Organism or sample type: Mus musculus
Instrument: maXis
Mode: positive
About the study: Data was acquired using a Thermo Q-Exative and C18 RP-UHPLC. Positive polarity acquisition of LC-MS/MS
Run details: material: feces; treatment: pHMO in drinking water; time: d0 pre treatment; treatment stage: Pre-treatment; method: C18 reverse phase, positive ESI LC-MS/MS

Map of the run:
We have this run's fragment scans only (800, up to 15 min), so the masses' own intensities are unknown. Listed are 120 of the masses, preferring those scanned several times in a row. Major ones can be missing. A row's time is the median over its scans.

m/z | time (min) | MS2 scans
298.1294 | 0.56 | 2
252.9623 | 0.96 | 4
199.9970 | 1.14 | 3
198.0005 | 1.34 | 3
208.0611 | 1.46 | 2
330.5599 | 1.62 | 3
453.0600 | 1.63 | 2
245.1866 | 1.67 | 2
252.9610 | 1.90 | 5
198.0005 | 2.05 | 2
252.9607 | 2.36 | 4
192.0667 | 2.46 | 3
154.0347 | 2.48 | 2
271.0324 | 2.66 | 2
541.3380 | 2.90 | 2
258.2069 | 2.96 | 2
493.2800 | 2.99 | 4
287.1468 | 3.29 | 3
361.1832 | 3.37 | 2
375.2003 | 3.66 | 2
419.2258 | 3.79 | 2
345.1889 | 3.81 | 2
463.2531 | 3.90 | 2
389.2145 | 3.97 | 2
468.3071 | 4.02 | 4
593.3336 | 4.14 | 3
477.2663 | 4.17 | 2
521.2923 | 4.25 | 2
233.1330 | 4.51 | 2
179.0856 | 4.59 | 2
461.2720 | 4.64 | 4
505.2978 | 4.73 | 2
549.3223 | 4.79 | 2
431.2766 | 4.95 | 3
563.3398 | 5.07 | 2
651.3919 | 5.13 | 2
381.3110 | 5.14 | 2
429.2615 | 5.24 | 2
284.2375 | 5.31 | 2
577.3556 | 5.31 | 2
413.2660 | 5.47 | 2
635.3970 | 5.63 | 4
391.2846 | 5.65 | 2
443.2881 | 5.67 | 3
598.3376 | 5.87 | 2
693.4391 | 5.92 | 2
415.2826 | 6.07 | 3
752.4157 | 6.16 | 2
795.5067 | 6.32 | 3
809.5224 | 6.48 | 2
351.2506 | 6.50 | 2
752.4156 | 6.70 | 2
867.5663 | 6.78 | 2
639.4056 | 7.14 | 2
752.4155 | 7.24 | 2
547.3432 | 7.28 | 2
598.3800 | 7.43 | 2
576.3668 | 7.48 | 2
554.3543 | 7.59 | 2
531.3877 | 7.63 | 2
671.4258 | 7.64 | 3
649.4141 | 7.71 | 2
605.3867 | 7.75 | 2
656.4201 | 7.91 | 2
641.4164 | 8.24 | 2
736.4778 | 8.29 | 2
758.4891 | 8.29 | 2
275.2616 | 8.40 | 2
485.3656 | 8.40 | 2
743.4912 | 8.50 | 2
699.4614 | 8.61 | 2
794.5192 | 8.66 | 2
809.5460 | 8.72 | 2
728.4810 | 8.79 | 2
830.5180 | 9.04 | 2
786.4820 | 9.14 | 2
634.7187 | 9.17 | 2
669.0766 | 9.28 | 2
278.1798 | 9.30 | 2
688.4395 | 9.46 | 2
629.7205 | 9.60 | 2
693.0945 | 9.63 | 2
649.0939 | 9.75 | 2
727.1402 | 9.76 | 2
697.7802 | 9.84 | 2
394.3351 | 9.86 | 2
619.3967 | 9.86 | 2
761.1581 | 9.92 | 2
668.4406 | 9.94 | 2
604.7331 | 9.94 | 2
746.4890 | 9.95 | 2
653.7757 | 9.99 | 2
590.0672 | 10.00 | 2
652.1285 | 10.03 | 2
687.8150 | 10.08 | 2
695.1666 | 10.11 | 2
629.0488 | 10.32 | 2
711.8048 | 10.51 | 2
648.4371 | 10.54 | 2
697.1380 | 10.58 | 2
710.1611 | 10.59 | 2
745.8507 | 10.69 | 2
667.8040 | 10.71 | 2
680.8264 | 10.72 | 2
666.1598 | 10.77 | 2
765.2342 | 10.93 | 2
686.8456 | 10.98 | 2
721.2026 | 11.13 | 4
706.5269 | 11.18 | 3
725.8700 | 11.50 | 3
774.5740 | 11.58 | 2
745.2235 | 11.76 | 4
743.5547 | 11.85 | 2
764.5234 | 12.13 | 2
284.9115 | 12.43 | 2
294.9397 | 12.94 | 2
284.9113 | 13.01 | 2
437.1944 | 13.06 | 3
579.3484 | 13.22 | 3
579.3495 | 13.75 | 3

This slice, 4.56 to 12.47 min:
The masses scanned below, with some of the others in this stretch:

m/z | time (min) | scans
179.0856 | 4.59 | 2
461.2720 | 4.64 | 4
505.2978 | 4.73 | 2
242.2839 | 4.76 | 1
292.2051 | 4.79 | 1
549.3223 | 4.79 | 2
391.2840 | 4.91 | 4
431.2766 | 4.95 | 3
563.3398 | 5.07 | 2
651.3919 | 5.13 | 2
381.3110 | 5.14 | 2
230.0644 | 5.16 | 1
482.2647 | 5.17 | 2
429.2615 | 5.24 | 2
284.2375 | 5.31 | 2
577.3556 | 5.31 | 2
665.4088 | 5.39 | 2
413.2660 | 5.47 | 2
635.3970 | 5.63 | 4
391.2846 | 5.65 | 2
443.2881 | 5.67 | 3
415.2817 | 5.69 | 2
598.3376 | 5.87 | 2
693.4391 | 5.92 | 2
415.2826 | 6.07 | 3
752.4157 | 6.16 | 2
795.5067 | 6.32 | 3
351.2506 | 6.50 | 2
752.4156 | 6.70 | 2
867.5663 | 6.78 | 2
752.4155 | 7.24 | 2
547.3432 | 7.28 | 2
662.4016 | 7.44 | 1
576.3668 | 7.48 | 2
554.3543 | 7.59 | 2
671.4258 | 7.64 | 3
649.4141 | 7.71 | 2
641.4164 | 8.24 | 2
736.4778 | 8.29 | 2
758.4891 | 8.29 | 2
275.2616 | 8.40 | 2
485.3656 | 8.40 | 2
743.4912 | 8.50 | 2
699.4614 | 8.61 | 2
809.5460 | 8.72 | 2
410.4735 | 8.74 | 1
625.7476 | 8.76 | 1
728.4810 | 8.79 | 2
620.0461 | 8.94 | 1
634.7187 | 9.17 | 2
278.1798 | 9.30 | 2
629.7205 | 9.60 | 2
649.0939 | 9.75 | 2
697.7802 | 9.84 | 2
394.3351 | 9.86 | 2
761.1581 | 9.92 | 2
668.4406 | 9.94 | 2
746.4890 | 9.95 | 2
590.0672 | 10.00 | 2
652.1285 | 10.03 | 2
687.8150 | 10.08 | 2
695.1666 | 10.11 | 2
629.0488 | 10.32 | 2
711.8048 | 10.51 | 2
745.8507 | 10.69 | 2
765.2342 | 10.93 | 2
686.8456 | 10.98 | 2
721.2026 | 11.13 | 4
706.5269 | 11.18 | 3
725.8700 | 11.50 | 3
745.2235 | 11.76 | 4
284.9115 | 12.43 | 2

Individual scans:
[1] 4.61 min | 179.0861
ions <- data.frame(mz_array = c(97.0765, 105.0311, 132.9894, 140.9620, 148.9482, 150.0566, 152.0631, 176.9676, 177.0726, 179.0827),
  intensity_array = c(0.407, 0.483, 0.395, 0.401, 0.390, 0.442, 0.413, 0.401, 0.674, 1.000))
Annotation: Ion formula probably C14H11+. A better scan would help confirm this.

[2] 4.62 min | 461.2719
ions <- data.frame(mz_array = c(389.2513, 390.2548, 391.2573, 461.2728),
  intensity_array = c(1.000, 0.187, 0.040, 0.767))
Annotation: C21H42NaO9+; most likely C21H42O9 as [M+Na]+. No structure assigned.
Possible structures for C21H42O9 [M+Na]+ (probability):
- 0.24 CC(O)COC(C)COC(C)COC(C)COC(C)COC(C)COCCC(=O)O
- 0.11 CC(O)COC(C)COC(C)COC(C)COC(C)COC(C)COC(C)C(=O)O (in silico)
- 0.65 not listed
Annotated peaks:
- 461.2728 C21H42NaO9+ precursor
- 389.2513 C18H38NaO7+ (loss of C3H4O2)

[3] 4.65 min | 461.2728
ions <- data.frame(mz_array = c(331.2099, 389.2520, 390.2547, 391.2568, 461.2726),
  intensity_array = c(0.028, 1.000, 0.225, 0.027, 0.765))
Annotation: C21H42NaO9+; most likely C21H42O9 as [M+Na]+. No structure assigned.
Possible structures for C21H42O9 [M+Na]+ (probability):
- 0.24 CC(O)COC(C)COC(C)COC(C)COC(C)COC(C)COCCC(=O)O
- 0.11 CC(O)COC(C)COC(C)COC(C)COC(C)COC(C)COC(C)C(=O)O (in silico)
- 0.65 not listed
Annotated peaks:
- 461.2726 C21H42NaO9+ precursor
- 389.2520 C18H38NaO7+ (loss of C3H4O2)

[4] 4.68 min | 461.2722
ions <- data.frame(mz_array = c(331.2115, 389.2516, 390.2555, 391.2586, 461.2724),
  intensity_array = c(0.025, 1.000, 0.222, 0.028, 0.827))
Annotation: C21H42NaO9+; most likely C21H42O9 as [M+Na]+. No structure assigned.
Possible structures for C21H42O9 [M+Na]+ (probability):
- 0.24 CC(O)COC(C)COC(C)COC(C)COC(C)COC(C)COCCC(=O)O
- 0.11 CC(O)COC(C)COC(C)COC(C)COC(C)COC(C)COC(C)C(=O)O (in silico)
- 0.65 not listed
Annotated peaks:
- 461.2724 C21H42NaO9+ precursor
- 389.2516 C18H38NaO7+ (loss of C3H4O2)

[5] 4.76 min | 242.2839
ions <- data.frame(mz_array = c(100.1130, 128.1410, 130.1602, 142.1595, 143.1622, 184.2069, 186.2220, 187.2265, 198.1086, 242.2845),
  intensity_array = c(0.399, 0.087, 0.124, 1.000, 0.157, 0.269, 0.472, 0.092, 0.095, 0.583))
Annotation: The ion is C16H36N+. A better scan would help confirm this.
Annotated peaks:
- 242.2845 C16H36N+ precursor
- 186.2220 C12H28N+ (loss of C4H8)
- 184.2069 C12H26N+ (loss of C4H10)
- 142.1595 C9H20N+ (loss of C7H16)
- 130.1602 C8H20N+ (loss of C8H16)
- 100.1130 C6H14N+ (loss of C10H22)

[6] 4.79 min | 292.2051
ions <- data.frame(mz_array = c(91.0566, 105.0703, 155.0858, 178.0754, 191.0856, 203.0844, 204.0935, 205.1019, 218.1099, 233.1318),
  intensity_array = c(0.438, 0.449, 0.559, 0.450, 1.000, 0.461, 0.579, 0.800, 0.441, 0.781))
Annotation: Ion formula probably C21H26N+. A better scan would help confirm this.
Possible structures (probability):
- 0.28 CCN(C)CCC=C1c2ccccc2CCc2ccccc21 as [M+H]+
- 0.11 CC(C)NCCC=C1c2ccccc2CCc2ccccc21 as [M+H]+
- 0.04 C[N+](C)(C)CCC=C1c2ccccc2CCc2ccccc21 as [M]+
- 0.57 not listed
Annotated peaks:
- 218.1099 C17H14+•
- 205.1019 C16H13+ (loss of C5H13N)
- 204.0935 C16H12+•
- 191.0856 C15H11+ (loss of C6H15N)
- 155.0858 C12H11+ (loss of C9H15N)
- 105.0703 C8H9+ (loss of C13H17N)

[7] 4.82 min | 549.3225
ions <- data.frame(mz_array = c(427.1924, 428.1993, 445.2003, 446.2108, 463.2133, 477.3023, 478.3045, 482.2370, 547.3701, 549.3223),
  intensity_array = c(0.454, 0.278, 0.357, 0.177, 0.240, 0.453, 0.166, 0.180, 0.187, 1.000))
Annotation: Unknown.

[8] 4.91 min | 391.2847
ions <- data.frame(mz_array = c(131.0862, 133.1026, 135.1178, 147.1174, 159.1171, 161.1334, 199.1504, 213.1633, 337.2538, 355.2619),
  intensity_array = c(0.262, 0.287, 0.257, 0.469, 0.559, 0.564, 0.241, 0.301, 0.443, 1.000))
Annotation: C24H39O4+; most likely C24H38O4 as [M+H]+. No structure assigned.
Possible structures (probability):
- 0.16 CC(CCC(=O)O)C1CCC2C3CC(=O)C4CC(O)CCC4(C)C3CCC12C as [M+H]+
- 0.06 3beta,7beta-Dihydroxychol-5-en-24-oic Acid, CC(CCC(=O)O)C1CCC2C3C(O)C=C4CC(O)CCC4(C)C3CCC12C as [M+H]+
- 0.04 Muricholic acid, CC(CCC(=O)O)C1CCC2C3C(O)C(O)C4CC(O)CCC4(C)C3CCC12C as [M+H-H2O]+
- 0.04 12alpha-hydroxy-3-oxo-5beta-cholan-24-oate, CC(CCC(=O)O)C1CCC2C3CCC4CC(=O)CCC4(C)C3CC(O)C12C as [M+H]+
- 0.70 not listed
Annotated peaks:
- 337.2538 C24H33O+ (loss of 3 H2O)
- 161.1334 C12H17+
- 159.1171 C12H15+
- 147.1174 C11H15+
- 135.1178 C10H15+
- 133.1026 C10H13+
- 131.0862 C10H11+

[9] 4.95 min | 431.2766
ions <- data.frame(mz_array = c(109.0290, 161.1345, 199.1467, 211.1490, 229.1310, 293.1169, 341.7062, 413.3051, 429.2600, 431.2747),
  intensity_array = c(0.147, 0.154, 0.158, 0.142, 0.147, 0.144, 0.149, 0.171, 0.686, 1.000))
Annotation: Low-mass fragments fit 109.0290 C6H5O2+.

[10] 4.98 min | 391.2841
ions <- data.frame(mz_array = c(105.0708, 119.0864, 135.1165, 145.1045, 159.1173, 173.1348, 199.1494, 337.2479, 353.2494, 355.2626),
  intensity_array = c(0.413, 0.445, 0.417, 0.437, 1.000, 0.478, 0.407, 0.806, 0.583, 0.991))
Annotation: The ion is C24H39O4+.

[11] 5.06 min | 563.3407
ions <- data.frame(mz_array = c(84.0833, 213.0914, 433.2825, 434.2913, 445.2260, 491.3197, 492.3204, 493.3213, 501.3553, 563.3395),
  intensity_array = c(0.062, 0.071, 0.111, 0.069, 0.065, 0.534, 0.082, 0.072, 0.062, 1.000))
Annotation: Not annotated.

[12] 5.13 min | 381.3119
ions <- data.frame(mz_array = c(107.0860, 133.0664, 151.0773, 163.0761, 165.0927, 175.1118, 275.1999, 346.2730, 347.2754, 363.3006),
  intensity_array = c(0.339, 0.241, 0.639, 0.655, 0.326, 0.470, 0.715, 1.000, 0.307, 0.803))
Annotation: Ion formula probably C22H41N2O3+. A better scan would help confirm this.

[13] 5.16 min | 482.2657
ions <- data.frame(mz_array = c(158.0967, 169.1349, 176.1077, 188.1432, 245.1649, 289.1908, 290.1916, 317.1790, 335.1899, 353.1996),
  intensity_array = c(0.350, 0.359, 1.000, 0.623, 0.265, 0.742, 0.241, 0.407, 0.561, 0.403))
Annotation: Low-mass fragments fit 169.1349 C9H17N2O+, 158.0967 C11H12N+.

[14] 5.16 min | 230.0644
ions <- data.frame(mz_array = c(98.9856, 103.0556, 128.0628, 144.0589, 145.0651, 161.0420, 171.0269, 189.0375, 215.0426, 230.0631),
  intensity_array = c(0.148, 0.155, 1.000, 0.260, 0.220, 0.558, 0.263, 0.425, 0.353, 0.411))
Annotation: The ion is C13H12NOS+. A better scan would help confirm this.
Annotated peaks:
- 230.0631 C13H12NOS+ precursor
- 189.0375 C11H9OS+ (loss of C2H3N)
- 171.0269 C11H7S+ (loss of C2H5NO)
- 161.0420 C10H9S+ (loss of C3H3NO)
- 145.0651 C10H9O+ (loss of C3H3NS)
- 128.0628 C10H8+•
- 103.0556 C8H7+ (loss of C5H5NOS)

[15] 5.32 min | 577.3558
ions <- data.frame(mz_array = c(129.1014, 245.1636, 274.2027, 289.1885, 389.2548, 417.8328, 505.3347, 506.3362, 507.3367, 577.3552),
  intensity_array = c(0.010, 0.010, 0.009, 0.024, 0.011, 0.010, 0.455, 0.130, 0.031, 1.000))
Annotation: Not annotated.

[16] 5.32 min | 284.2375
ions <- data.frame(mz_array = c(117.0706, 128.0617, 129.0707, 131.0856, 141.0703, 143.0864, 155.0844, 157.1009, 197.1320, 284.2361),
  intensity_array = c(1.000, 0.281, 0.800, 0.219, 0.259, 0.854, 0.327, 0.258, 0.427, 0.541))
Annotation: Candidate ion formulas, none certain: C20H30N+, score 0.71. Top candidate: [M+H]+ of C20H29N. Assuming C20H30N+: peaks explained: 157.1009 C12H13+, 143.0864 C11H11+, 141.0703 C11H9+, 131.0856 C10H11+, 129.0707 C10H9+, 117.0706 C9H9+.

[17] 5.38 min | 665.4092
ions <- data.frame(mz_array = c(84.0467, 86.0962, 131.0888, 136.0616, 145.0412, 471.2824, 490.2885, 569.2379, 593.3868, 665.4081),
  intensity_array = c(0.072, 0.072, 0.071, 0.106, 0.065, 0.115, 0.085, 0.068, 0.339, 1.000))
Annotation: Low-mass fragments fit 86.0962 C5H12N+. Possible markers: 86.0962 (leucine or isoleucine immonium).

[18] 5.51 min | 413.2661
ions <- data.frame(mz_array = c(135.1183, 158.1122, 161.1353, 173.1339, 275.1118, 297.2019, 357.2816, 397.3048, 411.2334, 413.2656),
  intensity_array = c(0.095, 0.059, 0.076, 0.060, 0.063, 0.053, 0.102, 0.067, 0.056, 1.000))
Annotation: Ion formula probably C24H38NaO4+.

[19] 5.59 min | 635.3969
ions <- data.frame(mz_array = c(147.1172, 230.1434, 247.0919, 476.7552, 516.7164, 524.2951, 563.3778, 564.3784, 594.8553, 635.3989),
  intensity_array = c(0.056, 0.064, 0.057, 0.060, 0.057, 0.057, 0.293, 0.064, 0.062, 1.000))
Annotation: Low-mass fragments fit 147.1172 C11H15+.

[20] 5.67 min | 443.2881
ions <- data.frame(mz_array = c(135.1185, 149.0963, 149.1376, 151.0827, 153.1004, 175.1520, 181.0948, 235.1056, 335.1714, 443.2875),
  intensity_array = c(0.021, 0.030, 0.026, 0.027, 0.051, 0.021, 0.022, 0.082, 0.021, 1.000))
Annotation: Ion formula probably C24H40N2NaO4+. A better scan would help confirm this.

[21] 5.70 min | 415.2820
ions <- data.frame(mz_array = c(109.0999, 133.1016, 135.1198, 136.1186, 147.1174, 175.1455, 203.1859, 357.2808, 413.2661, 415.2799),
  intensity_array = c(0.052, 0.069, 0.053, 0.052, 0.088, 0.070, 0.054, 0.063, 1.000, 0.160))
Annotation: C24H40NaO4+; most likely C24H40O4 as [M+Na]+. No structure assigned.

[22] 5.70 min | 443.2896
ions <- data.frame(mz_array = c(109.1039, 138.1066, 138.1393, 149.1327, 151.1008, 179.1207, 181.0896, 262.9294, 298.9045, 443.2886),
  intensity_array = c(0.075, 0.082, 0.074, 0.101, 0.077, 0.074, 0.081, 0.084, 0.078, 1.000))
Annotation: Ion formula probably C24H40N2NaO4+. A better scan would help confirm this.

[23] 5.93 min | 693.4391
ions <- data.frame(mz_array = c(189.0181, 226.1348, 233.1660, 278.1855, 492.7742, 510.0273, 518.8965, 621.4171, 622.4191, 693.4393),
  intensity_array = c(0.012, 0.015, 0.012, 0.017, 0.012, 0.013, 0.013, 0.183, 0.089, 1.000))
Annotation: Ion formula probably C33H66NaO13+. This ion alone may not settle the call.

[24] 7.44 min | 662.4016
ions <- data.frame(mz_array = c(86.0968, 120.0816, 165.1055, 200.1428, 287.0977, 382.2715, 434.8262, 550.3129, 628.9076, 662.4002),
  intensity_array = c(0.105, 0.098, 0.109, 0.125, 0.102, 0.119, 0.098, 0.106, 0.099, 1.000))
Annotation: Ion formula probably C33H57N3NaO9+. A better scan would help confirm this.

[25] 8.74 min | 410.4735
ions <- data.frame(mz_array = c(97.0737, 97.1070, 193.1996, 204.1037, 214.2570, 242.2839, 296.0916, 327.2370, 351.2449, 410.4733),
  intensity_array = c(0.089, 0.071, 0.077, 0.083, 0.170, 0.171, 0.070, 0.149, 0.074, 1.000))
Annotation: Ion formula probably C28H60N+. A better scan would help confirm this.

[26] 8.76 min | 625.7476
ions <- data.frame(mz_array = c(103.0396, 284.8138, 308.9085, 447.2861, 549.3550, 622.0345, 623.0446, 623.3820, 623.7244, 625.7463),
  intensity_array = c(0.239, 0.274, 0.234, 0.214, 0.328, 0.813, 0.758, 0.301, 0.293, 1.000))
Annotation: Low-mass fragments fit 103.0396 C4H7O3+.

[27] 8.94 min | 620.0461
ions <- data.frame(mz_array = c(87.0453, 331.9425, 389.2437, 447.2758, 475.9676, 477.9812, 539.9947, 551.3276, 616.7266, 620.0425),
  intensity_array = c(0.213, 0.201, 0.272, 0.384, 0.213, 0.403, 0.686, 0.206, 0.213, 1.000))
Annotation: Not annotated.

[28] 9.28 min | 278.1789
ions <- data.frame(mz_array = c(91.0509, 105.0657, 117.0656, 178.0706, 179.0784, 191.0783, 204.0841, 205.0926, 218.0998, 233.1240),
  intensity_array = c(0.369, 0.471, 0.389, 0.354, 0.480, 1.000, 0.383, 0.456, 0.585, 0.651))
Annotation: Not annotated.

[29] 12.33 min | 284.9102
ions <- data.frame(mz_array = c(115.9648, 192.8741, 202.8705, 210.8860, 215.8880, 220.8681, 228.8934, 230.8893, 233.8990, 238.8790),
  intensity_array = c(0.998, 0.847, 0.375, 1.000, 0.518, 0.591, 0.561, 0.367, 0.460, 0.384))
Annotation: Reads as inorganic or metal-containing ion.

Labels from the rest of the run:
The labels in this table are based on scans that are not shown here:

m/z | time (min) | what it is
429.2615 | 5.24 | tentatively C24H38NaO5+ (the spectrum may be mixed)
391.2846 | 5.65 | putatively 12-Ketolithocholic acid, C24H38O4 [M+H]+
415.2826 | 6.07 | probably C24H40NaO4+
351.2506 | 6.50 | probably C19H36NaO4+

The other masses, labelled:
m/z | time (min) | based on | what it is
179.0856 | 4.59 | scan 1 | tentatively C14H11+
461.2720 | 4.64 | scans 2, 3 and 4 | probably C21H42O9 [M+Na]+
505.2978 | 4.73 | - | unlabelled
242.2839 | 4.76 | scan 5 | probably C16H36N+
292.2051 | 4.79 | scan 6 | tentatively C21H26N+
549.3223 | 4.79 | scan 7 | unlabelled
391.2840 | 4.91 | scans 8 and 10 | probably C24H38O4 [M+H]+
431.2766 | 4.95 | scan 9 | unlabelled
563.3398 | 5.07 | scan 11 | unlabelled
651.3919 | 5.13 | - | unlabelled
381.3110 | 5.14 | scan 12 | tentatively C22H41N2O3+
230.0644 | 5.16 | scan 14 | probably C13H12NOS+
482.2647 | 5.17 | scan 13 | unlabelled
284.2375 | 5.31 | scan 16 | unlabelled
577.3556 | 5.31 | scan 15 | unlabelled
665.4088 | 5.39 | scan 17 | unlabelled
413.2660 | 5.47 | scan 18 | tentatively C24H38NaO4+
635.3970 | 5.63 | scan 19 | unlabelled
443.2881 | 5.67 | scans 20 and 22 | tentatively C24H40N2NaO4+
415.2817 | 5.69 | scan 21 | probably C24H40O4 [M+Na]+
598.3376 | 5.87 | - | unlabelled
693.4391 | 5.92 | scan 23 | tentatively C33H66NaO13+
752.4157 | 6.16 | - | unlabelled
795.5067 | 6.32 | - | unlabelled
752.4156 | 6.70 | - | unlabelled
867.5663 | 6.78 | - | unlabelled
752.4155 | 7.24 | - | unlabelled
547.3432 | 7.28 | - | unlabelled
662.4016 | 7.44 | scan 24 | tentatively C33H57N3NaO9+
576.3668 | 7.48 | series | likely a PEG-type polymer or detergent, in a series 44.026 Da apart in neutral mass
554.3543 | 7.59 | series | likely a PEG-type polymer or detergent, in a series 44.026 Da apart in neutral mass
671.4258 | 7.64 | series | likely a PEG-type polymer or detergent, in a series 44.026 Da apart in neutral mass
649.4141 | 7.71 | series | likely a PEG-type polymer or detergent, in a series 44.026 Da apart in neutral mass
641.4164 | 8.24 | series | likely a PEG-type polymer or detergent, in a series 44.026 Da apart in neutral mass
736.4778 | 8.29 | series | likely a PEG-type polymer or detergent, in a series 44.026 Da apart in neutral mass
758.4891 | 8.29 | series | likely a PEG-type polymer or detergent, in a series 44.026 Da apart in neutral mass
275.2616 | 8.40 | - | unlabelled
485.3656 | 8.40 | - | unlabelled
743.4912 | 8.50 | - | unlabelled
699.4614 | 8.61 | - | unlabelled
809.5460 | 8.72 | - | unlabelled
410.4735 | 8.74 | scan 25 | tentatively C28H60N+
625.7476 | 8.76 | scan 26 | unlabelled
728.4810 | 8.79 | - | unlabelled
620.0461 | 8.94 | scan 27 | unlabelled
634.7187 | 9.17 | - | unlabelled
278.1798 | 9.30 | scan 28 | unlabelled
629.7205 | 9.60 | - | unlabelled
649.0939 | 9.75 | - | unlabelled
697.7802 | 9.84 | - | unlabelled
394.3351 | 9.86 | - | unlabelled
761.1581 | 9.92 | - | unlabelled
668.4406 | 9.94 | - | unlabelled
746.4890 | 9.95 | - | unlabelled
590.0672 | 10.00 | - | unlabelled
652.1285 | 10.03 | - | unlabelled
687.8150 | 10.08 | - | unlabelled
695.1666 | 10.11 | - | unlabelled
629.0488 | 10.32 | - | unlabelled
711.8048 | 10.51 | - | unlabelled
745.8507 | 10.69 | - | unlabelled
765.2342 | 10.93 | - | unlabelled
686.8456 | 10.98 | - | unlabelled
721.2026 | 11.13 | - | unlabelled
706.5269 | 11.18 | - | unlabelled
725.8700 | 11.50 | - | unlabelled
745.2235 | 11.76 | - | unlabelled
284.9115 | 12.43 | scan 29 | probably an inorganic or metal-containing ion